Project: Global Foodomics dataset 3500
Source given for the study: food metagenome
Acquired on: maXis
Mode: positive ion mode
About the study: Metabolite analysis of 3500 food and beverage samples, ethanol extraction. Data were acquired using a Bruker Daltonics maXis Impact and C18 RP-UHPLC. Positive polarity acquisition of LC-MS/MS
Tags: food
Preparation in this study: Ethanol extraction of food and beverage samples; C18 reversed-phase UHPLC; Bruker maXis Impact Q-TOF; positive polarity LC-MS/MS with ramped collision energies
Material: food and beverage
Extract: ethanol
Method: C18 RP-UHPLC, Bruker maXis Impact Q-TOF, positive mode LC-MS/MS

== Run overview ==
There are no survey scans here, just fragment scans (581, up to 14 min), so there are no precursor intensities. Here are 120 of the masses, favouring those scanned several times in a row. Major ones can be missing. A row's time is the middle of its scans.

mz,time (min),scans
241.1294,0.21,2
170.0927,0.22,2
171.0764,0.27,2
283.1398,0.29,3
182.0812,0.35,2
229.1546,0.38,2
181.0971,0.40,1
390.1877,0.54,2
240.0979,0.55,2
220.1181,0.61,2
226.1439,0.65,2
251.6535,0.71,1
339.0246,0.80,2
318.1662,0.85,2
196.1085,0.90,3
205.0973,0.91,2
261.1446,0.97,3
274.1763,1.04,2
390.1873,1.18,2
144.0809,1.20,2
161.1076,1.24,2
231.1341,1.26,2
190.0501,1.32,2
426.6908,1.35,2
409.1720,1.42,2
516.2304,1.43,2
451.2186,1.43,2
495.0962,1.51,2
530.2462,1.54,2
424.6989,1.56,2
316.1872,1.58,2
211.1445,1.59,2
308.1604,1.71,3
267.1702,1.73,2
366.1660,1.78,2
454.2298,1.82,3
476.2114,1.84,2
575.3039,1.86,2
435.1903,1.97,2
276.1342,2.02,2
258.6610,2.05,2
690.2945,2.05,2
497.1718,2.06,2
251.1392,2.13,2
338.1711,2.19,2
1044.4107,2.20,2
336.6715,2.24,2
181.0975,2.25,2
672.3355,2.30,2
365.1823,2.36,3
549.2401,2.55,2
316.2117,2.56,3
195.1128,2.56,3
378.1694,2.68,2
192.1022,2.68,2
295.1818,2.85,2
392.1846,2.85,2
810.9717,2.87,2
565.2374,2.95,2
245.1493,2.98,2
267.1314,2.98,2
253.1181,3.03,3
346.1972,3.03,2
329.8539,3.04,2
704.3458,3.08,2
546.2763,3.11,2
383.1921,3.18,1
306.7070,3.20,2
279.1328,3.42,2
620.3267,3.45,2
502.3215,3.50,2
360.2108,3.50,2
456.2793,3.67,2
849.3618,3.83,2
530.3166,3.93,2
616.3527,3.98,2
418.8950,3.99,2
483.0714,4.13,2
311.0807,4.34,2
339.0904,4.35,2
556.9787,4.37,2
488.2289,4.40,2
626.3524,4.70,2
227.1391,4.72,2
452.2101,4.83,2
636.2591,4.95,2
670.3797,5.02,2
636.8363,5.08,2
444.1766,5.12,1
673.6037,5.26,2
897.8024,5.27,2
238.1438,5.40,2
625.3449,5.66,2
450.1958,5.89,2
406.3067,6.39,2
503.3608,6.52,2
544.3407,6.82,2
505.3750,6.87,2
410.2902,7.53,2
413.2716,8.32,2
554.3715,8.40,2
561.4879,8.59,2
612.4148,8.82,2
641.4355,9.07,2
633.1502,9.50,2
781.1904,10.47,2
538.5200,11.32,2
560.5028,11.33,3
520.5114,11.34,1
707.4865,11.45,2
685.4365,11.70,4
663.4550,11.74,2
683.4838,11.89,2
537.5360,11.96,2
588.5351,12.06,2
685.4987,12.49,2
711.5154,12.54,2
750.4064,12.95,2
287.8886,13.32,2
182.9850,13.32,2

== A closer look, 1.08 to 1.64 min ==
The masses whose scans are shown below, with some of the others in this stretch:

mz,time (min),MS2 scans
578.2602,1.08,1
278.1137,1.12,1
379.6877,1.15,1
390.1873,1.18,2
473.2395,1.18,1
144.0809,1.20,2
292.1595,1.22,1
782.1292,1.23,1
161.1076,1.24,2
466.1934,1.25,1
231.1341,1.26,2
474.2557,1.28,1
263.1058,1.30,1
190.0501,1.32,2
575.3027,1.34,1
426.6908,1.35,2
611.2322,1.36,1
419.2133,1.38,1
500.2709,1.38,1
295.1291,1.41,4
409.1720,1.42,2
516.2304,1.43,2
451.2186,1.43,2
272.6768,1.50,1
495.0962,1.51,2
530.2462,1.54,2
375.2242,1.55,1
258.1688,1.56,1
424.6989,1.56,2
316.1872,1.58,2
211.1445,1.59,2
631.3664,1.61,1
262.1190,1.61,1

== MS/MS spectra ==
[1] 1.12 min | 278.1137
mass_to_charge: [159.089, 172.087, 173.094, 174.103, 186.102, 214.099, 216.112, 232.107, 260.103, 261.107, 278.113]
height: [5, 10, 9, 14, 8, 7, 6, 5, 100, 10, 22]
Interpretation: C13H16N3O4+; most likely C13H15N3O4 as [M+H]+. No structure assigned.
Annotated peaks: m/z 172.087 C10H10N3+; m/z 174.103 C10H12N3+; m/z 186.102 C11H12N3+ (C2H4O4 lost); m/z 214.099 C12H12N3O+ (CH2O2 + H2O lost); m/z 260.103 C13H14N3O3+ (H2O lost); m/z 278.113 precursor

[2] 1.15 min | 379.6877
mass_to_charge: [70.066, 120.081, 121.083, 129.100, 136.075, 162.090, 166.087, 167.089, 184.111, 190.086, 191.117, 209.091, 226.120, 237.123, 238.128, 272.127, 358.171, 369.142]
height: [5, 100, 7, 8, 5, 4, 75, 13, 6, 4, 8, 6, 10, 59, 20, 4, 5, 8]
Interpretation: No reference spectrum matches. No formula scored well. Fragments with one fitting formula: 166.087 C9H12NO2+, 120.081 C8H10N+. Commonly read as 120.081 (phenylalanine immonium), though other structures fit.

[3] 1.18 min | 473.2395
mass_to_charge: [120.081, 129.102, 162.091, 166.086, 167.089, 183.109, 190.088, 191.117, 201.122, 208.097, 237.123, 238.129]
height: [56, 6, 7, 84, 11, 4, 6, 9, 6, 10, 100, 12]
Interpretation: Best ion formula, uncertain: C24H33N4O6+.
Annotated peaks: m/z 120.081 C8H10N+; m/z 162.091 C10H12NO+; m/z 166.086 C9H12NO2+; m/z 183.109 C4H15N4O4+; m/z 191.117 C11H15N2O+; m/z 208.097 C11H14NO3+

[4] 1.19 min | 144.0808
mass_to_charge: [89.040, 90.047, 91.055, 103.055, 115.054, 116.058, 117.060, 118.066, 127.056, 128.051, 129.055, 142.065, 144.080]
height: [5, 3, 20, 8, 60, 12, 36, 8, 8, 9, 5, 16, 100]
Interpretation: Composition C10H10N+; not identified further. This scan alone may not settle the call.

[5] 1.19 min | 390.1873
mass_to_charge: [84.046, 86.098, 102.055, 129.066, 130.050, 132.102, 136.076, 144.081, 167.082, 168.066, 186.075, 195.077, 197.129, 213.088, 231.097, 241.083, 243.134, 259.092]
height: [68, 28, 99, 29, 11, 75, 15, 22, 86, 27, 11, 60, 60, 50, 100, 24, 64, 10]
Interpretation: Composition C16H28N3O8+; not identified further.
Annotated peaks: m/z 86.098 C5H12N+; m/z 102.055 C4H8NO2+; m/z 129.066 C5H9N2O2+; m/z 130.050 C5H8NO3+; m/z 132.102 C6H14NO2+; m/z 136.076 C8H10NO+; m/z 144.081 C10H10N+; m/z 167.082 C8H11N2O2+; m/z 168.066 C8H10NO3+; m/z 195.077 C9H11N2O3+; m/z 197.129 C10H17N2O2+; m/z 213.088 C9H13N2O4+; m/z 241.083 C10H13N2O5+; m/z 243.134 C11H19N2O4+

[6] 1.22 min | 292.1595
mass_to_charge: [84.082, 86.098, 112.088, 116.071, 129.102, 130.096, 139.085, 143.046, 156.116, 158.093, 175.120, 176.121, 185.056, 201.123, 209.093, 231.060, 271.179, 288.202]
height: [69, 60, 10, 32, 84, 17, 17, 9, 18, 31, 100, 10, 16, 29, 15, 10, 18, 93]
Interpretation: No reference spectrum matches. No formula scored well. Fragments with one fitting formula: 116.071 C5H10NO2+.

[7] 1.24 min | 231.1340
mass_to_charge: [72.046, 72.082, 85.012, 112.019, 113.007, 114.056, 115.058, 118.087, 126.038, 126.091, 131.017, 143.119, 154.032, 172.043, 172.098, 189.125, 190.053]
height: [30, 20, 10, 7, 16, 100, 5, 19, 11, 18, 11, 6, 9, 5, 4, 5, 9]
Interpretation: C10H19N2O4+; most likely C10H18N2O4 as [M+H]+. No structure assigned.
Annotated peaks: m/z 114.056 C5H8NO2+; m/z 118.087 C5H12NO2+; m/z 126.091 C7H12NO+; m/z 172.098 C8H14NO3+ (C2H5NO lost)
Candidates for C10H18N2O4 [M+H]+, with the chance of each: 2-(3-acetamidopropanoylamino)-3-methylbutanoic acid, CC(=O)NCCC(=O)NC(C(=O)O)C(C)C (in silico): 0.18; other: 0.82

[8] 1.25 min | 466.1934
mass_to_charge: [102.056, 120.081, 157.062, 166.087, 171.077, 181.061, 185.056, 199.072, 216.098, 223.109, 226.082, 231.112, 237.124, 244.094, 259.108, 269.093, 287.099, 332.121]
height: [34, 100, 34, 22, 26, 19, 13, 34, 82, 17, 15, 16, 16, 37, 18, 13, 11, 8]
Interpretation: C20H28N5O8+; most likely C20H27N5O8 as [M+H]+. No structure assigned.
Annotated peaks: m/z 102.056 C4H8NO2+; m/z 120.081 C8H10N+; m/z 157.062 C6H9N2O3+; m/z 166.087 C9H12NO2+; m/z 171.077 C7H11N2O3+; m/z 181.061 C8H9N2O3+; m/z 185.056 C7H9N2O4+; m/z 199.072 C8H11N2O4+; m/z 216.098 C8H14N3O4+; m/z 223.109 C11H15N2O3+; m/z 231.112 C11H13N5O+•; m/z 237.124 C12H17N2O3+; m/z 244.094 C9H14N3O5+; m/z 259.108 C14H15N2O3+; m/z 269.093 C15H13N2O3+; m/z 287.099 C10H15N4O6+; m/z 332.121 C11H18N5O7+

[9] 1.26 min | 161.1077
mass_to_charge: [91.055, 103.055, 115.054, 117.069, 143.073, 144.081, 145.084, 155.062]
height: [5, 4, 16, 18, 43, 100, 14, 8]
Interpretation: [M+H]+ of C10H12N2, probably Tryptamine, NCCc1c[nH]c2ccccc12. Likely class: Indoles and derivatives.
Annotated peaks: m/z 91.055 C7H7+ (C3H6N2 lost); m/z 103.055 C8H7+ (C2H6N2 lost); m/z 115.054 C9H7+ (CH6N2 lost); m/z 143.073 C10H9N+•; m/z 144.081 C10H10N+ (NH3 lost)
Candidates for C10H12N2 [M+H]+, with the chance of each: Tryptamine, NCCc1c[nH]c2ccccc12: 0.83; other: 0.17

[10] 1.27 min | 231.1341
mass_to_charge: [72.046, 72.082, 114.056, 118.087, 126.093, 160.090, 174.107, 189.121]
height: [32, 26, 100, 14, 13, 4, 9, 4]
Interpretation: Best ion formula, uncertain: C10H19N2O4+. This spectrum alone may not be enough to confirm it.
Annotated peaks: m/z 72.082 C4H10N+; m/z 114.056 C5H8NO2+; m/z 118.087 C5H12NO2+
Candidates for C10H18N2O4 [M+H]+, with the chance of each: N,N'-Diacetyl-lysine, CC(=O)NCCCCC(NC(C)=O)C(=O)O: 0.41; other: 0.59

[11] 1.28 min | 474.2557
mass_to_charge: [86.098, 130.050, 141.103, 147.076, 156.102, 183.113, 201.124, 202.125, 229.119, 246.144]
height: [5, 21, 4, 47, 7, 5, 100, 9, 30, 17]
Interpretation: Composition C20H36N5O8+; not identified further.
Annotated peaks: m/z 130.050 C5H8NO3+; m/z 141.103 C7H13N2O+; m/z 156.102 C8H14NO2+; m/z 183.113 C9H15N2O2+; m/z 201.124 C9H17N2O3+; m/z 229.119 C10H17N2O4+; m/z 246.144 C10H20N3O4+

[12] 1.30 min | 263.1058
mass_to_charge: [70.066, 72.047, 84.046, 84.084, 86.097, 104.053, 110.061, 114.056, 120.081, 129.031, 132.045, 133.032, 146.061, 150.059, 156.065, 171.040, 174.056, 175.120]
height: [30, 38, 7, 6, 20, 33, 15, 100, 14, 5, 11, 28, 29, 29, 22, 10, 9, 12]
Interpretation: C10H19N2O4S+; most likely C10H18N2O4S as [M+H]+. No structure assigned.
Annotated peaks: m/z 70.066 C4H8N+; m/z 86.097 C5H12N+; m/z 104.053 C4H10NS+; m/z 110.061 C6H8NO+; m/z 114.056 C5H8NO2+; m/z 120.081 C8H10N+; m/z 132.045 C8H6NO+; m/z 133.032 C5H9O2S+; m/z 146.061 C9H8NO+; m/z 150.059 C5H12NO2S+; m/z 171.040 C6H7N2O4+
Candidates for C10H18N2O4S [M+H]+, with the chance of each: 2-(3-acetamidopropanoylamino)-4-methylsulfanylbutanoic acid, CSCCC(NC(=O)CCNC(C)=O)C(=O)O (in silico): 0.11; other: 0.89

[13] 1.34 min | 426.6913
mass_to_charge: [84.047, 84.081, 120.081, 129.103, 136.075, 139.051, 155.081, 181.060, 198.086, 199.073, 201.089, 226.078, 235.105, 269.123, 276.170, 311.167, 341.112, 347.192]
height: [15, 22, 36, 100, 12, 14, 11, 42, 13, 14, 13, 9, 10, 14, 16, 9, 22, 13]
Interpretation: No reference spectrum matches. No formula scored well. Fragments with one fitting formula: 139.051 C6H7N2O2+, 120.081 C8H10N+, 84.081 C5H10N+. Commonly read as 120.081 (phenylalanine immonium), 84.081 (lysine or pipecolate immonium), though other structures fit.

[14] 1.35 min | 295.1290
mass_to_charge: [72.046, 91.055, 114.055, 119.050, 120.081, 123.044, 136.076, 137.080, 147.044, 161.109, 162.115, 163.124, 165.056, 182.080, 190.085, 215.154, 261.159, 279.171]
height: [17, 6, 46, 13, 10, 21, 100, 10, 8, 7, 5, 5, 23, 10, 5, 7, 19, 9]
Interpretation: C14H19N2O5+; most likely C14H18N2O5 as [M+H]+. No structure assigned. Likely class: Carboxylic acids and derivatives.
Annotated peaks: m/z 91.055 C7H7+; m/z 114.055 C5H8NO2+; m/z 119.050 C8H7O+; m/z 120.081 C8H10N+; m/z 123.044 C7H7O2+; m/z 136.076 C8H10NO+; m/z 147.044 C9H7O2+; m/z 163.124 C10H15N2+; m/z 165.056 C9H9O3+
Candidates for C14H18N2O5 [M+H]+, with the chance of each: CC(=O)NCCC(=O)NC(Cc1ccc(O)cc1)C(=O)O: 0.39; CC(=O)NC(C)C(=O)NC(Cc1ccc(O)cc1)C(=O)O: 0.13; YHP dipeptide, NC(Cc1ccc(O)cc1)C(=O)N1CC(O)CC1C(=O)O: 0.06; other: 0.42

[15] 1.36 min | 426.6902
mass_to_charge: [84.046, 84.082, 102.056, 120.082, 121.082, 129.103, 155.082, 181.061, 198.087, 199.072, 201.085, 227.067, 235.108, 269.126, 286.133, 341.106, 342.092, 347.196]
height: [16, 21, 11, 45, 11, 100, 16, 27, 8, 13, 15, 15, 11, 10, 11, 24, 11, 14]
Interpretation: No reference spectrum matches. No formula scored well. Fragments with one fitting formula: 155.082 C7H11N2O2+, 102.056 C4H8NO2+.

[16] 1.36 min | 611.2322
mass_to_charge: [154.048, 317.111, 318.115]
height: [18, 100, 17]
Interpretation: Appears at about the same time as scan 14, and the two masses fit one molecule, C14H18N2O5, as [M+H]+ there and [2M+Na]+ here. The ion is then C28H36N4NaO10+.
Annotated peaks: m/z 154.048 C5H9NNaO3+

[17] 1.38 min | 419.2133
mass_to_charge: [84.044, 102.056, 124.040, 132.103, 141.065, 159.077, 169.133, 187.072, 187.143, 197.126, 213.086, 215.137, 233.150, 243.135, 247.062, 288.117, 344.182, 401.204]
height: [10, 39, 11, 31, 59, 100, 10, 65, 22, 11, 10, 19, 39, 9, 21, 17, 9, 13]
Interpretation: Best ion formula, uncertain: C17H31N4O8+.
Annotated peaks: m/z 84.044 C4H6NO+; m/z 102.056 C4H8NO2+; m/z 124.040 C6H6NO2+; m/z 159.077 C6H11N2O3+; m/z 169.133 C9H17N2O+; m/z 187.072 C7H11N2O4+; m/z 233.150 C10H21N2O4+; m/z 243.135 C11H19N2O4+; m/z 344.182 C15H26N3O6+ (C2H5NO2 lost); m/z 401.204 C17H29N4O7+ (H2O lost)

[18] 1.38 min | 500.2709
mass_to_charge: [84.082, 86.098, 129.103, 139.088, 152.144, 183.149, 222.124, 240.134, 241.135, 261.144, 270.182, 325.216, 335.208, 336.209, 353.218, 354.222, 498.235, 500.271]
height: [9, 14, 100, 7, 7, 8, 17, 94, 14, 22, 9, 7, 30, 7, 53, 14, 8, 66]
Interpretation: C22H38N5O8+; most likely C22H37N5O8 as [M+H]+. No structure assigned. Likely class: Polypeptides.
Annotated peaks: m/z 86.098 C5H12N+; m/z 152.144 C10H18N+; m/z 183.149 C10H19N2O+; m/z 222.124 C11H16N3O2+; m/z 240.134 C11H18N3O3+; m/z 270.182 C13H24N3O3+; m/z 500.271 precursor

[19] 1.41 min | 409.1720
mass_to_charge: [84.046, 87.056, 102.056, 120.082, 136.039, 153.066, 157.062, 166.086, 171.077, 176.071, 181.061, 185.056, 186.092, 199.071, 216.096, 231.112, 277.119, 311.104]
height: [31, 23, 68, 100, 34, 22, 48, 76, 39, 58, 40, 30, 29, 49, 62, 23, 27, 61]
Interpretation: Likely Asn-Glu-Phe, NC(=O)CC(N)C(=O)NC(CCC(=O)O)C(=O)NC(Cc1ccccc1)C(=O)O or a close isomer (C18H24N4O7, [M+H]+).
Annotated peaks: m/z 87.056 C3H7N2O+; m/z 102.056 C4H8NO2+; m/z 120.082 C8H10N+; m/z 136.039 C7H6NO2+; m/z 153.066 C7H9N2O2+; m/z 157.062 C6H9N2O3+; m/z 166.086 C9H12NO2+; m/z 171.077 C7H11N2O3+; m/z 176.071 C10H10NO2+; m/z 181.061 C8H9N2O3+; m/z 185.056 C7H9N2O4+; m/z 186.092 C12H12NO+; m/z 199.071 C8H11N2O4+; m/z 277.119 C14H17N2O4+; m/z 311.104 C17H15N2O4+

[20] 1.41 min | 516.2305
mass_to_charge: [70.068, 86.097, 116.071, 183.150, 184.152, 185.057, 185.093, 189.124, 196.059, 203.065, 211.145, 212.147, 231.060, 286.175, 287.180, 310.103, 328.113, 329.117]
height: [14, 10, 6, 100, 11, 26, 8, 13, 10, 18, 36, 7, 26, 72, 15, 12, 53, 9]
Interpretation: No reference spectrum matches. No formula scored well. Fragments with one fitting formula: 116.071 C5H10NO2+, 86.097 C5H12N+.

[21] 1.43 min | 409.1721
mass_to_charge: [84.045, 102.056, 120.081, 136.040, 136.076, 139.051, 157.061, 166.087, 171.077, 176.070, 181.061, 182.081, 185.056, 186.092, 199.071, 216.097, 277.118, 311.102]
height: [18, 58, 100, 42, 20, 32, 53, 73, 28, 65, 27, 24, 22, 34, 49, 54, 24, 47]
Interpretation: Likely Asn-Glu-Phe, NC(=O)CC(N)C(=O)NC(CCC(=O)O)C(=O)NC(Cc1ccccc1)C(=O)O or a close isomer (C18H24N4O7, [M+H]+).
Annotated peaks: m/z 84.045 C4H6NO+; m/z 120.081 C8H10N+; m/z 136.040 C7H6NO2+; m/z 136.076 C8H10NO+; m/z 139.051 C6H7N2O2+; m/z 157.061 C6H9N2O3+; m/z 166.087 C9H12NO2+; m/z 171.077 C7H11N2O3+; m/z 176.070 C10H10NO2+; m/z 181.061 C8H9N2O3+; m/z 182.081 C9H12NO3+; m/z 185.056 C7H9N2O4+; m/z 186.092 C12H12NO+; m/z 199.071 C8H11N2O4+; m/z 277.118 C14H17N2O4+; m/z 311.102 C14H17NO7+•

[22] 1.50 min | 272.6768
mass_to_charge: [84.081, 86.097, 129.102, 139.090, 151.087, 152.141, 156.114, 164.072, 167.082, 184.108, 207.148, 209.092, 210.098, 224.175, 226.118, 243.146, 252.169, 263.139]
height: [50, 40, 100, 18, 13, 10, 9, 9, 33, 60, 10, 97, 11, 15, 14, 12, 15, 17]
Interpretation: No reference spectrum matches. No formula scored well.

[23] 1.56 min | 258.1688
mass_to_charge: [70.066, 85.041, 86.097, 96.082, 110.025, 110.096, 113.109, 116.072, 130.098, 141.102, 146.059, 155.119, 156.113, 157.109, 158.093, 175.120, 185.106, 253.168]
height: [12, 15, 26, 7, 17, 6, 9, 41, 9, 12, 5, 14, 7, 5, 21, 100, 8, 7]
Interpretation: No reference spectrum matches. No formula scored well. Fragments with one fitting formula: 157.109 C6H13N4O+, 110.096 C7H12N+, 86.097 C5H12N+, 70.066 C4H8N+. Commonly read as 86.097 (leucine or isoleucine immonium), though other structures fit.

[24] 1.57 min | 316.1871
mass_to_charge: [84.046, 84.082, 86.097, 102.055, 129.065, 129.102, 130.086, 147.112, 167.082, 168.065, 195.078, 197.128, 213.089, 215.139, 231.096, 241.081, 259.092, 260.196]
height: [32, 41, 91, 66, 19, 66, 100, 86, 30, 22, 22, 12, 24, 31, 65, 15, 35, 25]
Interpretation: Best ion formula, uncertain: C14H26N3O5+. Another ion of the same compound would help confirm this.
Annotated peaks: m/z 84.082 C5H10N+; m/z 86.097 C5H12N+; m/z 102.055 C4H8NO2+; m/z 130.086 C6H12NO2+; m/z 167.082 C8H11N2O2+; m/z 215.139 C10H19N2O3+

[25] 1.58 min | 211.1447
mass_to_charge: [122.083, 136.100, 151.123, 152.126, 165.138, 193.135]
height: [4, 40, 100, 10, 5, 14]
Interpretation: C11H19N2O2+; most likely C11H18N2O2 as [M+H]+. No structure assigned.
Annotated peaks: m/z 136.100 C8H12N2+•; m/z 151.123 C9H15N2+ (C2H4O2 lost)

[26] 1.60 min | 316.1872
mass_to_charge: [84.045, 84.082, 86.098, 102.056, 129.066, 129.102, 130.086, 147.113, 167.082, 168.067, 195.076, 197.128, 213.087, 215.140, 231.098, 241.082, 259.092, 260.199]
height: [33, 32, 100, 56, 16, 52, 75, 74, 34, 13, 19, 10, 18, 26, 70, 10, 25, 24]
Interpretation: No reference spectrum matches. No formula scored well. Fragments with one fitting formula: 168.067 C8H10NO3+, 167.082 C8H11N2O2+, 147.113 C6H15N2O2+, 129.066 C5H9N2O2+, 102.056 C4H8NO2+.

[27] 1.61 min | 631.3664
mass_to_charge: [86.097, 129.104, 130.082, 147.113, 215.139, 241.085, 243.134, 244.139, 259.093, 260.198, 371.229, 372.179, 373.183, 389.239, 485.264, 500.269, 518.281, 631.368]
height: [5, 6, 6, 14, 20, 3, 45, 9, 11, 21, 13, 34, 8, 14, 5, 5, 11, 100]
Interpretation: Best ion formula, uncertain: C28H51N6O10+.
Annotated peaks: m/z 86.097 C5H12N+; m/z 147.113 C6H15N2O2+; m/z 215.139 C10H19N2O3+; m/z 243.134 C11H19N2O4+; m/z 259.093 C10H15N2O6+; m/z 260.198 C12H26N3O3+; m/z 389.239 C17H33N4O6+; m/z 518.281 C22H40N5O9+; m/z 631.368 precursor
Candidates for C28H50N6O10 [M+H]+, with the chance of each: CCC(C)C(NC(=O)C(CCCCN)NC(=O)C(CC(C)C)NC(=O)C(CCC(=O)O)NC(=O)C(CO)NC(C)=O)C(=O)O (in silico): 0.05; CCC(C)C(NC(=O)C(CCCCN)NC(=O)C(CC(C)C)NC(=O)C(CCC(=O)O)NC(=O)C(N)CCC(=O)O)C(=O)O (in silico): 0.05; CCC(C)C(NC(=O)C(CCC(=O)O)NC(=O)C(N)CCC(=O)O)C(=O)NC(CC(C)C)C(=O)NC(CCCCN)C(=O)O (in silico): 0.03; other: 0.87

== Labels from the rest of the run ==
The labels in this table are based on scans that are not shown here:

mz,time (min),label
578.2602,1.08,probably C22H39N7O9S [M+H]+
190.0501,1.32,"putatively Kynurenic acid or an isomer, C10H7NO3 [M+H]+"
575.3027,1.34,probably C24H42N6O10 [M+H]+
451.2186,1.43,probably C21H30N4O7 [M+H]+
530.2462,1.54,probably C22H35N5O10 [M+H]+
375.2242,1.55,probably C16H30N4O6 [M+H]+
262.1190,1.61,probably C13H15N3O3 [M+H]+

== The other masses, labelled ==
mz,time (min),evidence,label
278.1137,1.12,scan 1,probably C13H15N3O4 [M+H]+
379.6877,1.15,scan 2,no label
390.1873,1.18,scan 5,C16H28N3O8+
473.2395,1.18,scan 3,tentatively C24H33N4O6+
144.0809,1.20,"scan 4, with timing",probably [M+H-NH3]+ of the molecule that gives 161.1076 (likely Tryptamine)
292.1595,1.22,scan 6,no label
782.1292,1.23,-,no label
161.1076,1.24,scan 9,"likely Tryptamine, C10H12N2 [M+H]+"
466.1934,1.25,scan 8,probably C20H27N5O8 [M+H]+
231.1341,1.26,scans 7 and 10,probably C10H18N2O4 [M+H]+
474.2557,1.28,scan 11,C20H36N5O8+
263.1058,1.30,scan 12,probably C10H18N2O4S [M+H]+
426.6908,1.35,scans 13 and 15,no label
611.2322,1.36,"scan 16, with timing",probably [2M+Na]+ of the molecule that gives 295.1291 (C14H18N2O5)
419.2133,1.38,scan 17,tentatively C17H31N4O8+
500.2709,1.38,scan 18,probably C22H37N5O8 [M+H]+
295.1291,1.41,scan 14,probably C14H18N2O5 [M+H]+
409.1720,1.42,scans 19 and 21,"likely Asn-Glu-Phe or an isomer, C18H24N4O7 [M+H]+"
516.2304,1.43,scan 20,no label
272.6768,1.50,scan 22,no label
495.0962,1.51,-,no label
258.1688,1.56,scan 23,no label
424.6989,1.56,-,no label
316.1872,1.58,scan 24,tentatively C14H26N3O5+
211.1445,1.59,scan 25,probably C11H18N2O2 [M+H]+
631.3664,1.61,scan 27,tentatively C28H51N6O10+

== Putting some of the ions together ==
- At 1.24 min, 2 masses probably come from one molecule, likely Tryptamine (C10H12N2): 161.1076 [M+H]+ and 144.0809 [M+H-NH3]+.
- At 1.41 min, 2 masses probably come from one molecule, C14H18N2O5: 295.1291 [M+H]+ and 611.2322 [2M+Na]+.